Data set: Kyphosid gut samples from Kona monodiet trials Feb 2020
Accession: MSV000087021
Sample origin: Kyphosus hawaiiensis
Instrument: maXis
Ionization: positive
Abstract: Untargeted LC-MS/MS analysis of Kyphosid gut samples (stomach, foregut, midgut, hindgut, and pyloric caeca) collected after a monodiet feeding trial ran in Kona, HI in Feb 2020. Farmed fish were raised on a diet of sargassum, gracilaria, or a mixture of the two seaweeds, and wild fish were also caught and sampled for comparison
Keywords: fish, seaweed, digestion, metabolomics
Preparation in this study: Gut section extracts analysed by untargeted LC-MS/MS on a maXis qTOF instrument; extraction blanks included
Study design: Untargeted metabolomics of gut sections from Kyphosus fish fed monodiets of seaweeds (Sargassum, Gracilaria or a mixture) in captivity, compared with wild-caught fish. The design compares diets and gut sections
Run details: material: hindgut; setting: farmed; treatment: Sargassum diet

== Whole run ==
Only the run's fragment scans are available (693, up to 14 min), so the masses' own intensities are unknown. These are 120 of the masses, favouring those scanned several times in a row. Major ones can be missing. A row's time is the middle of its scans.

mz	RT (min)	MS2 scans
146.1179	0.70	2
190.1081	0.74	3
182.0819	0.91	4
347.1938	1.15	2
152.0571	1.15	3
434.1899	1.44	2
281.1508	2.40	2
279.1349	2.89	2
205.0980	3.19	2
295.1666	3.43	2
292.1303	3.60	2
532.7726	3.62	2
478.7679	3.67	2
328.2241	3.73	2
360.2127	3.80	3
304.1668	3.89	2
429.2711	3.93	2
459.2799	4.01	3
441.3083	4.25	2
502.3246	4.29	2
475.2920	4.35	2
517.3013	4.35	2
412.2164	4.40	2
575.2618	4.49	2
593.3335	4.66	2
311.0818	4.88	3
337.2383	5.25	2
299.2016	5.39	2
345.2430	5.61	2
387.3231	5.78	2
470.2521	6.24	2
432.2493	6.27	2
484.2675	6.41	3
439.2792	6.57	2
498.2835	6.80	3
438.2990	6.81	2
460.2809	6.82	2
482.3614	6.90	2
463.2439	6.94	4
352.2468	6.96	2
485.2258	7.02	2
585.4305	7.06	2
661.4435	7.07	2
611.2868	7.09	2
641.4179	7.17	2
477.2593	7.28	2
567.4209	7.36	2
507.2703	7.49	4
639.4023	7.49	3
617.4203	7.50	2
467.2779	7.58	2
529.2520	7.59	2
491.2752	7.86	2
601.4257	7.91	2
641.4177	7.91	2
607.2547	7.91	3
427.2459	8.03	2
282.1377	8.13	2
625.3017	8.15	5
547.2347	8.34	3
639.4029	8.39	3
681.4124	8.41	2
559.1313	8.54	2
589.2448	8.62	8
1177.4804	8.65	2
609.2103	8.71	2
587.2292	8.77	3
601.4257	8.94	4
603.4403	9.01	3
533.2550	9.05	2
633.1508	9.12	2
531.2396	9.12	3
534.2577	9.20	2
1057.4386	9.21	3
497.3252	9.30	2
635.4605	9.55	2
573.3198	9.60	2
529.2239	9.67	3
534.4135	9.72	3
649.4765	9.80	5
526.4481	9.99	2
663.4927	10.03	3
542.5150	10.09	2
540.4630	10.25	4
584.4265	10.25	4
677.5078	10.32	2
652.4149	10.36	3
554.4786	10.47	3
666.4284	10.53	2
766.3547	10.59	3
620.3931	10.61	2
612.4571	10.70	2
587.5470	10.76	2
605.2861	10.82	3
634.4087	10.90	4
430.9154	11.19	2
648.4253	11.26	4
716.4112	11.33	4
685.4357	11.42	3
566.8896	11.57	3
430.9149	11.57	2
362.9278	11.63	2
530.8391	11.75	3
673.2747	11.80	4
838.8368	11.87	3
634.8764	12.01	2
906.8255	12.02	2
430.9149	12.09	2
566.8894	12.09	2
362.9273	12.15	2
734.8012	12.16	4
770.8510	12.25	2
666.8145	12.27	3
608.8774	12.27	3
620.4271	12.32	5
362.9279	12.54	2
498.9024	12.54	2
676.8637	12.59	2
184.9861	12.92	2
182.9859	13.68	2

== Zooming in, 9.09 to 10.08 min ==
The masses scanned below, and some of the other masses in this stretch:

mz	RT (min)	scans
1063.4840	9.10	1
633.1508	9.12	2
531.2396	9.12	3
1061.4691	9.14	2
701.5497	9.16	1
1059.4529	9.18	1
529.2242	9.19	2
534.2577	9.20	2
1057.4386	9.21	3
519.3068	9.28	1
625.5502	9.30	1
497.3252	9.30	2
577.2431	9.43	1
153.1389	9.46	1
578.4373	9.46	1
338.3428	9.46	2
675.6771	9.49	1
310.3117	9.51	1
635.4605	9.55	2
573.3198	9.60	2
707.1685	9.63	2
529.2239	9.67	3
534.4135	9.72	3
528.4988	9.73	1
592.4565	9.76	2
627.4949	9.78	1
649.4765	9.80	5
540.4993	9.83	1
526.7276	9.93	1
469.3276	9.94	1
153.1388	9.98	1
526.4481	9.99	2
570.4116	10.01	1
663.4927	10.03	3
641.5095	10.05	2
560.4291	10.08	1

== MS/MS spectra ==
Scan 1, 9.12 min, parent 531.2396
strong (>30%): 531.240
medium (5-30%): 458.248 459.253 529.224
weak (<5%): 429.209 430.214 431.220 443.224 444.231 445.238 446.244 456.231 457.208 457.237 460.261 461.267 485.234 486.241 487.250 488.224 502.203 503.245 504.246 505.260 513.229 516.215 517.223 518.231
Tentative composition C33H31N4O3+.
Structure candidates for C33H30N4O3 [M+H]+, most likely first: 0.16 C=Cc1c(C)c2cc3nc(c4c5[nH]c(cc6nc(cc1[nH]2)C(C)=C6CC)c(C)c5C(=O)OC4=O)C(C=CC)=C3C (in silico); 0.84 not listed
Assigned peaks: 531.240: C33H31N4O3+ precursor; 518.231: C32H30N4O3+•; 517.223: C32H29N4O3+ (CH2 lost); 516.215: C32H28N4O3+•; 513.229: C33H29N4O2+ (H2O lost); 503.245: C32H31N4O2+ (CO lost); 487.250: C32H31N4O+ (CO2 lost); 485.234: C32H29N4O+ (CH2O2 lost); 459.253: C31H31N4+ (C2O3 lost); 458.248: C31H30N4+•; 457.237: C31H29N4+ (C2H2O3 lost); 445.238: C30H29N4+ (C3H2O3 lost); 443.224: C30H27N4+ (C3H4O3 lost)

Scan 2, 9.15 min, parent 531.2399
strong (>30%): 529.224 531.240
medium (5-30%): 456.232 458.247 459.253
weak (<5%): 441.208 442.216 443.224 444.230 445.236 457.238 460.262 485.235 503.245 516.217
Tentative composition C33H31N4O3+.

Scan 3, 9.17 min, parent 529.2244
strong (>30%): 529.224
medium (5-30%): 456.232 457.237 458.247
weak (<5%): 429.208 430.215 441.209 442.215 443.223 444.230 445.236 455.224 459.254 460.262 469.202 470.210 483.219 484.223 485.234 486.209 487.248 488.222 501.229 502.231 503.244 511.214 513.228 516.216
Losses from the precursor: CO to 501.229, CO2 to 485.234, C3H2O3 to 443.223.

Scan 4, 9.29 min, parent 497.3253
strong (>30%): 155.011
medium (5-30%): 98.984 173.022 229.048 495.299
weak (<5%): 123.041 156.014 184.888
Lipid LPG O-18:1 (C24H49O8P, [M+H]+); chains and positions are not fixed.
Assigned peaks: 229.048: C6H14O7P+; 173.022: C3H10O6P+; 155.011: C3H8O5P+; 98.984: H4O4P+

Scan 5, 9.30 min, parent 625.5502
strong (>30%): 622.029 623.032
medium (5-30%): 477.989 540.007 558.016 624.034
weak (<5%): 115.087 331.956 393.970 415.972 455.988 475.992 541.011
Composition C37H73N2O5+; not identified further. Much of the strong signal is not assigned to this ion.

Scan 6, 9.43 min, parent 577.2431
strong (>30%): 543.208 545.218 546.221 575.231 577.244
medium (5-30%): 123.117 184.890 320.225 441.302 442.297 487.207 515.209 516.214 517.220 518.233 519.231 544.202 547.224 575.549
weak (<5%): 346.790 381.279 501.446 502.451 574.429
Losses from the precursor: C2H4O2 to 517.220. Fragments with one fitting formula: 123.117 C9H15+.

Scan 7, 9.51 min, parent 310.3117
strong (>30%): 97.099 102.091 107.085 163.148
Composition C20H40NO+; not identified further.
Assigned peaks: 163.148: C12H19+; 107.085: C8H11+; 102.091: C5H12NO+

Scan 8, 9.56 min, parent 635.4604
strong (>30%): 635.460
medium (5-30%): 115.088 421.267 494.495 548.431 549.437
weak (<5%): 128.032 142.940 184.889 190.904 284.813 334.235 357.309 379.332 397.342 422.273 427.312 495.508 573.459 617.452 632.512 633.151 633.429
C34H64N2NaO7+; most likely C34H64N2O7 as [M+Na]+. No structure assigned. Class: Carboxylic acids and derivatives. A better scan would help confirm this.
Structure candidates for C34H64N2O7 [M+Na]+, most likely first: 0.06 CC(C)CCCCCCCCCCC(CC(=O)NCC(=O)NC(CO)C(=O)O)OC(=O)CCCCCCCCCC(C)C (in silico); 0.05 CCCCCCCCCCCCC(=O)OC(CCCCCCCC)CCCCCCC(=O)NCC(=O)NC(CO)C(=O)O; 0.03 CC(C)CCCCCCCCCCC(=O)OC(CCCCCCCCCC(C)C)CC(=O)NCC(=O)NC(CO)C(=O)O (in silico); 0.03 CCCCCCCCCCCCCC(=O)OC(CCCCCCC)CCCCCCC(=O)NCC(=O)NC(CO)C(=O)O; 0.83 not listed
Assigned peaks: 635.460: C34H64N2NaO7+ precursor; 617.452: C34H62N2NaO6+ (H2O lost); 573.459: C33H62N2NaO4+ (CH2O3 lost); 494.495: C32H64NO2+; 427.312: C21H44N2NaO5+; 421.267: C21H38N2NaO5+; 334.235: C18H33NNaO3+; 128.032: C3H7NNaO3+

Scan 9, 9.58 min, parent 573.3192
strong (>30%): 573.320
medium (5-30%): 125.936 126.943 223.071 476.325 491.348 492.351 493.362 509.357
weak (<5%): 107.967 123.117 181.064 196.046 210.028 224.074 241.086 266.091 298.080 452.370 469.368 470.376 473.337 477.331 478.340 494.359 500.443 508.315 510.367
Losses from the precursor: SO3 to 493.362. Fragments with one fitting formula: 123.117 C9H15+.

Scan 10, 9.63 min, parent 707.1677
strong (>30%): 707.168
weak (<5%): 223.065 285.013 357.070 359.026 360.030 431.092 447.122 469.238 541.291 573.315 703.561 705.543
Likely siloxane background ion. A better scan would help confirm this.

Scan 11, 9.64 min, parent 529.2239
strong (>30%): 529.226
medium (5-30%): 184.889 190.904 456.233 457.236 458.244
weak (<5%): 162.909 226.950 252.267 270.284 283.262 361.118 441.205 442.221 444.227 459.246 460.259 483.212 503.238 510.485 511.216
Unassigned.

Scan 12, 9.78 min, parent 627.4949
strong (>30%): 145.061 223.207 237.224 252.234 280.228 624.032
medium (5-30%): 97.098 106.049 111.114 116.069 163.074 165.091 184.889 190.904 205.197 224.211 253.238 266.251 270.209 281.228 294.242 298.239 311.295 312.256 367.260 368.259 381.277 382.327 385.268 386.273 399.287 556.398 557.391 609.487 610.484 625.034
C35H67N2O7+; most likely C35H66N2O7 as [M+H]+. No structure assigned. Class: Carboxylic acids and derivatives.
Structure candidates for C35H66N2O7 [M+H]+, most likely first: 0.13 CCCCCCCCCCCCCCC(=O)OC(CCCCCCC)CCCCCCC(=O)NCC(=O)NC(CO)C(=O)O; 0.12 CC(C)CCCCCCCCCCCC(=O)OC(CCCCCCCCCC(C)C)CC(=O)NCC(=O)NC(CO)C(=O)O (in silico); 0.09 NAGlySer 14:0/16:0, CCCCCCCCCCCCCC(=O)OC(CCCCCCCC)CCCCCCC(=O)NCC(=O)NC(CO)C(=O)O; 0.66 not listed
Assigned peaks: 399.287: C21H39N2O5+; 385.268: C20H37N2O5+; 367.260: C20H35N2O4+; 312.256: C21H32N2+•; 311.295: C20H39O2+; 298.239: C17H32NO3+; 294.242: C18H32NO2+; 281.228: C21H29+; 280.228: C17H30NO2+; 223.207: C15H27O+; 165.091: C10H13O2+; 145.061: C5H9N2O3+; 106.049: C3H8NO3+

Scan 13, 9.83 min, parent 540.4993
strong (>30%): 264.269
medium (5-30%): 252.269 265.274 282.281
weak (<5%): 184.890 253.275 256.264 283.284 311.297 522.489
Composition C33H66NO4+; not identified further. Class: Sphingolipids.
Assigned peaks: 282.281: C18H36NO+; 264.269: C18H34N+; 252.269: C17H34N+

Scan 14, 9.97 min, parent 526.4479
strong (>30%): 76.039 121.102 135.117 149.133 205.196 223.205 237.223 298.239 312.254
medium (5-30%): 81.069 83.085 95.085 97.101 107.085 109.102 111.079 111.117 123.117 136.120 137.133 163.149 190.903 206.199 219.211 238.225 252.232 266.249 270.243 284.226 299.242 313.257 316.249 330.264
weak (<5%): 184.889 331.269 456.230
C31H60NO5+; most likely C31H59NO5 as [M+H]+. No structure assigned.
Structure candidates for C31H59NO5 [M+H]+, most likely first: 0.11 2-(8-tetradecanoyloxypentadecanoylamino)acetic acid, CCCCCCCCCCCCCC(=O)OC(CCCCCCC)CCCCCCC(=O)NCC(=O)O; 0.04 CC(C)CCCCCCCCCCC(CC(=O)NCC(=O)O)OC(=O)CCCCCCCCCC(C)C (in silico); 0.04 2-(8-tridecanoyloxyhexadecanoylamino)acetic acid, CCCCCCCCCCCCC(=O)OC(CCCCCCCC)CCCCCCC(=O)NCC(=O)O; 0.03 CCCCCCCCCCCCCC(CC(=O)NCC(=O)O)OC(=O)CCCCCCCCCCCC (in silico); 0.03 CC(C)CCCCCCCCCCC(=O)OC(CCCCCCCCCC(C)C)CC(=O)NCC(=O)O (in silico); 0.75 not listed
Assigned peaks: 330.264: C18H36NO4+; 316.249: C17H34NO4+; 312.254: C18H34NO3+; 298.239: C17H32NO3+; 270.243: C16H32NO2+; 266.249: C17H32NO+; 252.232: C16H30NO+; 223.205: C15H27O+; 219.211: C16H27+; 205.196: C15H25+; 163.149: C12H19+; 149.133: C11H17+; 137.133: C10H17+; 135.117: C10H15+; 123.117: C9H15+; 121.102: C9H13+; 111.117: C8H15+; 109.102: C8H13+; 107.085: C8H11+; 97.101: C7H13+; 95.085: C7H11+; 83.085: C6H11+; 81.069: C6H9+; 76.039: C2H6NO2+

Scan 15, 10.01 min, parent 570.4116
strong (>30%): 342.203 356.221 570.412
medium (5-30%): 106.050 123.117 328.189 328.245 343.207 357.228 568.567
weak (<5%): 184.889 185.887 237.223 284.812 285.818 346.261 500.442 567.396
Elutes with scan 14, and together they fit one molecule, C31H59NO5, as [M+H]+ there and [M+2Na-H]+ here. From this scan alone: Fragments with one fitting formula: 123.117 C9H15+, 106.050 C3H8NO3+.

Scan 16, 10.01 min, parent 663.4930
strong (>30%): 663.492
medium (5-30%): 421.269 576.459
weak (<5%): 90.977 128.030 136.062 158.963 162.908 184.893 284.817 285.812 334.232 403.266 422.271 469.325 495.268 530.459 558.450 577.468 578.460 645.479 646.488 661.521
Tentatively Topostin D (D640), CCCCCCCCCCCCCC(CC(=O)NCC(=O)NC(CO)C(=O)O)OC(=O)CCCCCCCCCCCC(C)C or a related isomer (C36H68N2O7, [M+Na]+). Class: Carboxylic acids and derivatives.
Assigned peaks: 663.492: C36H68N2NaO7+ precursor; 646.488: C36H67N2NaO6+•; 645.479: C36H66N2NaO6+ (H2O lost); 530.459: C34H60NO3+; 421.269: C21H38N2NaO5+; 403.266: C19H40NaO7+

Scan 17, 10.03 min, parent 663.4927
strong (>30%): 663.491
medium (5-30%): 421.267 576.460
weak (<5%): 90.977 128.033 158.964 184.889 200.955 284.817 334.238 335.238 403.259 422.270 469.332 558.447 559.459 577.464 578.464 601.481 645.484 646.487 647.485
Tentatively Topostin D (D640), CCCCCCCCCCCCCC(CC(=O)NCC(=O)NC(CO)C(=O)O)OC(=O)CCCCCCCCCCCC(C)C or a related isomer (C36H68N2O7, [M+Na]+). Class: Carboxylic acids and derivatives.
Assigned peaks: 663.491: C36H68N2NaO7+ precursor; 645.484: C36H66N2NaO6+ (H2O lost); 559.459: C32H63O7+; 558.447: C33H61NNaO4+; 421.267: C21H38N2NaO5+; 403.259: C21H36N2NaO4+; 335.238: C24H31O+; 334.238: C20H32NO3+; 128.033: C3H7NNaO3+

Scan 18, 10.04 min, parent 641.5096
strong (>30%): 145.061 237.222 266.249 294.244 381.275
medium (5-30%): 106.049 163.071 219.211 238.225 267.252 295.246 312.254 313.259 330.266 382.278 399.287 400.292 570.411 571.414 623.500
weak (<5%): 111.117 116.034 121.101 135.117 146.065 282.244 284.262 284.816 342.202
Elutes with scan 16, and together they fit one molecule, C36H68N2O7, as [M+Na]+ there and [M+H]+ here. So this ion is probably C36H69N2O7+.
Structure candidates for C36H68N2O7 [M+H]+, most likely first: 0.21 Topostin D (D640), CCCCCCCCCCCCCC(CC(=O)NCC(=O)NC(CO)C(=O)O)OC(=O)CCCCCCCCCCCC(C)C; 0.20 CC(C)CCCCCCCCCCCC(=O)OC(CCCCCCCCCCC(C)C)CC(=O)NCC(=O)NC(CO)C(=O)O; 0.13 NAGlySer 15:0/16:0, CCCCCCCCCCCCCCC(=O)OC(CCCCCCCC)CCCCCCC(=O)NCC(=O)NC(CO)C(=O)O; 0.46 not listed
Assigned peaks: 623.500: C36H67N2O6+ (H2O lost); 399.287: C21H39N2O5+; 381.275: C21H37N2O4+; 330.266: C18H36NO4+; 312.254: C18H34NO3+; 294.244: C18H32NO2+; 282.244: C17H32NO2+; 237.222: C16H29O+; 219.211: C16H27+; 163.071: C5H11N2O4+; 145.061: C5H9N2O3+; 111.117: C8H15+; 106.049: C3H8NO3+

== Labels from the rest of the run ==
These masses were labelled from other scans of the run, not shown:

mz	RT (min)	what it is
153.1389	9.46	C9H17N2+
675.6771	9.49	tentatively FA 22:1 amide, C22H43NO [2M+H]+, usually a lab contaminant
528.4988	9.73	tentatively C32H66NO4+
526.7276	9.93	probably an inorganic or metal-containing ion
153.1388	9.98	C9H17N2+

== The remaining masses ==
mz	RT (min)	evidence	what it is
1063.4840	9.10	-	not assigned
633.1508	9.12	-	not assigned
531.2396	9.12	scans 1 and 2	tentatively C33H31N4O3+
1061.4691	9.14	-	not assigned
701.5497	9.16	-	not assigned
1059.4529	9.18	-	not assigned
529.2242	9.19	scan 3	not assigned
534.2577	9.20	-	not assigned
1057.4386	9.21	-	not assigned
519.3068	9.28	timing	probably [M+Na]+ of the molecule that gives 497.3252 (LPG O-18:1)
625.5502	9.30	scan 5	probably C37H73N2O5+ (the spectrum may be mixed)
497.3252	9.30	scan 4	LPG O-18:1, C24H49O8P [M+H]+
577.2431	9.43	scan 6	not assigned
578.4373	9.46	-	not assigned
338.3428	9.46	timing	probably [M+H]+ of the molecule that gives 675.6771 (tentatively FA 22:1 amide), usually a lab contaminant
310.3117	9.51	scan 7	C20H40NO+
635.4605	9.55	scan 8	probably C34H64N2O7 [M+Na]+
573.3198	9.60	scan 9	not assigned
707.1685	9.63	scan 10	probably a siloxane background ion
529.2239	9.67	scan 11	not assigned
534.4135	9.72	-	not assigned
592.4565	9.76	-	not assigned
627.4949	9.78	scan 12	probably C35H66N2O7 [M+H]+
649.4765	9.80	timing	probably [M+Na]+ of the molecule that gives 627.4949 (C35H66N2O7)
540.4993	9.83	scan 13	C33H66NO4+
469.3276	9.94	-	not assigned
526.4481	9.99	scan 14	probably C31H59NO5 [M+H]+
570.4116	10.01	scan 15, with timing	probably [M+2Na-H]+ of the molecule that gives 526.4481 (C31H59NO5)
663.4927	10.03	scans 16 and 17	tentatively Topostin D (D640) or an isomer, C36H68N2O7 [M+Na]+
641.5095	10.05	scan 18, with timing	probably [M+H]+ of the molecule that gives 663.4927 (tentatively Topostin D (D640) or an isomer)
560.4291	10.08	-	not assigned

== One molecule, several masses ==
- At 9.30 min, 2 masses probably come from one molecule, LPG O-18:1 (C24H49O8P): 497.3252 [M+H]+ and 519.3068 [M+Na]+.
- At 9.49 min, 2 masses probably come from one molecule, tentatively FA 22:1 amide (C22H43NO), usually a lab contaminant: 675.6771 [2M+H]+ and 338.3428 [M+H]+.
- At 9.78 min, 2 masses probably come from one molecule, C35H66N2O7: 627.4949 [M+H]+ and 649.4765 [M+Na]+.
- At 9.99 min, 2 masses probably come from one molecule, C31H59NO5: 526.4481 [M+H]+ and 570.4116 [M+2Na-H]+.
- At 10.03 min, 2 masses probably come from one molecule, tentatively Topostin D (D640) or an isomer (C36H68N2O7): 663.4927 [M+Na]+ and 641.5095 [M+H]+.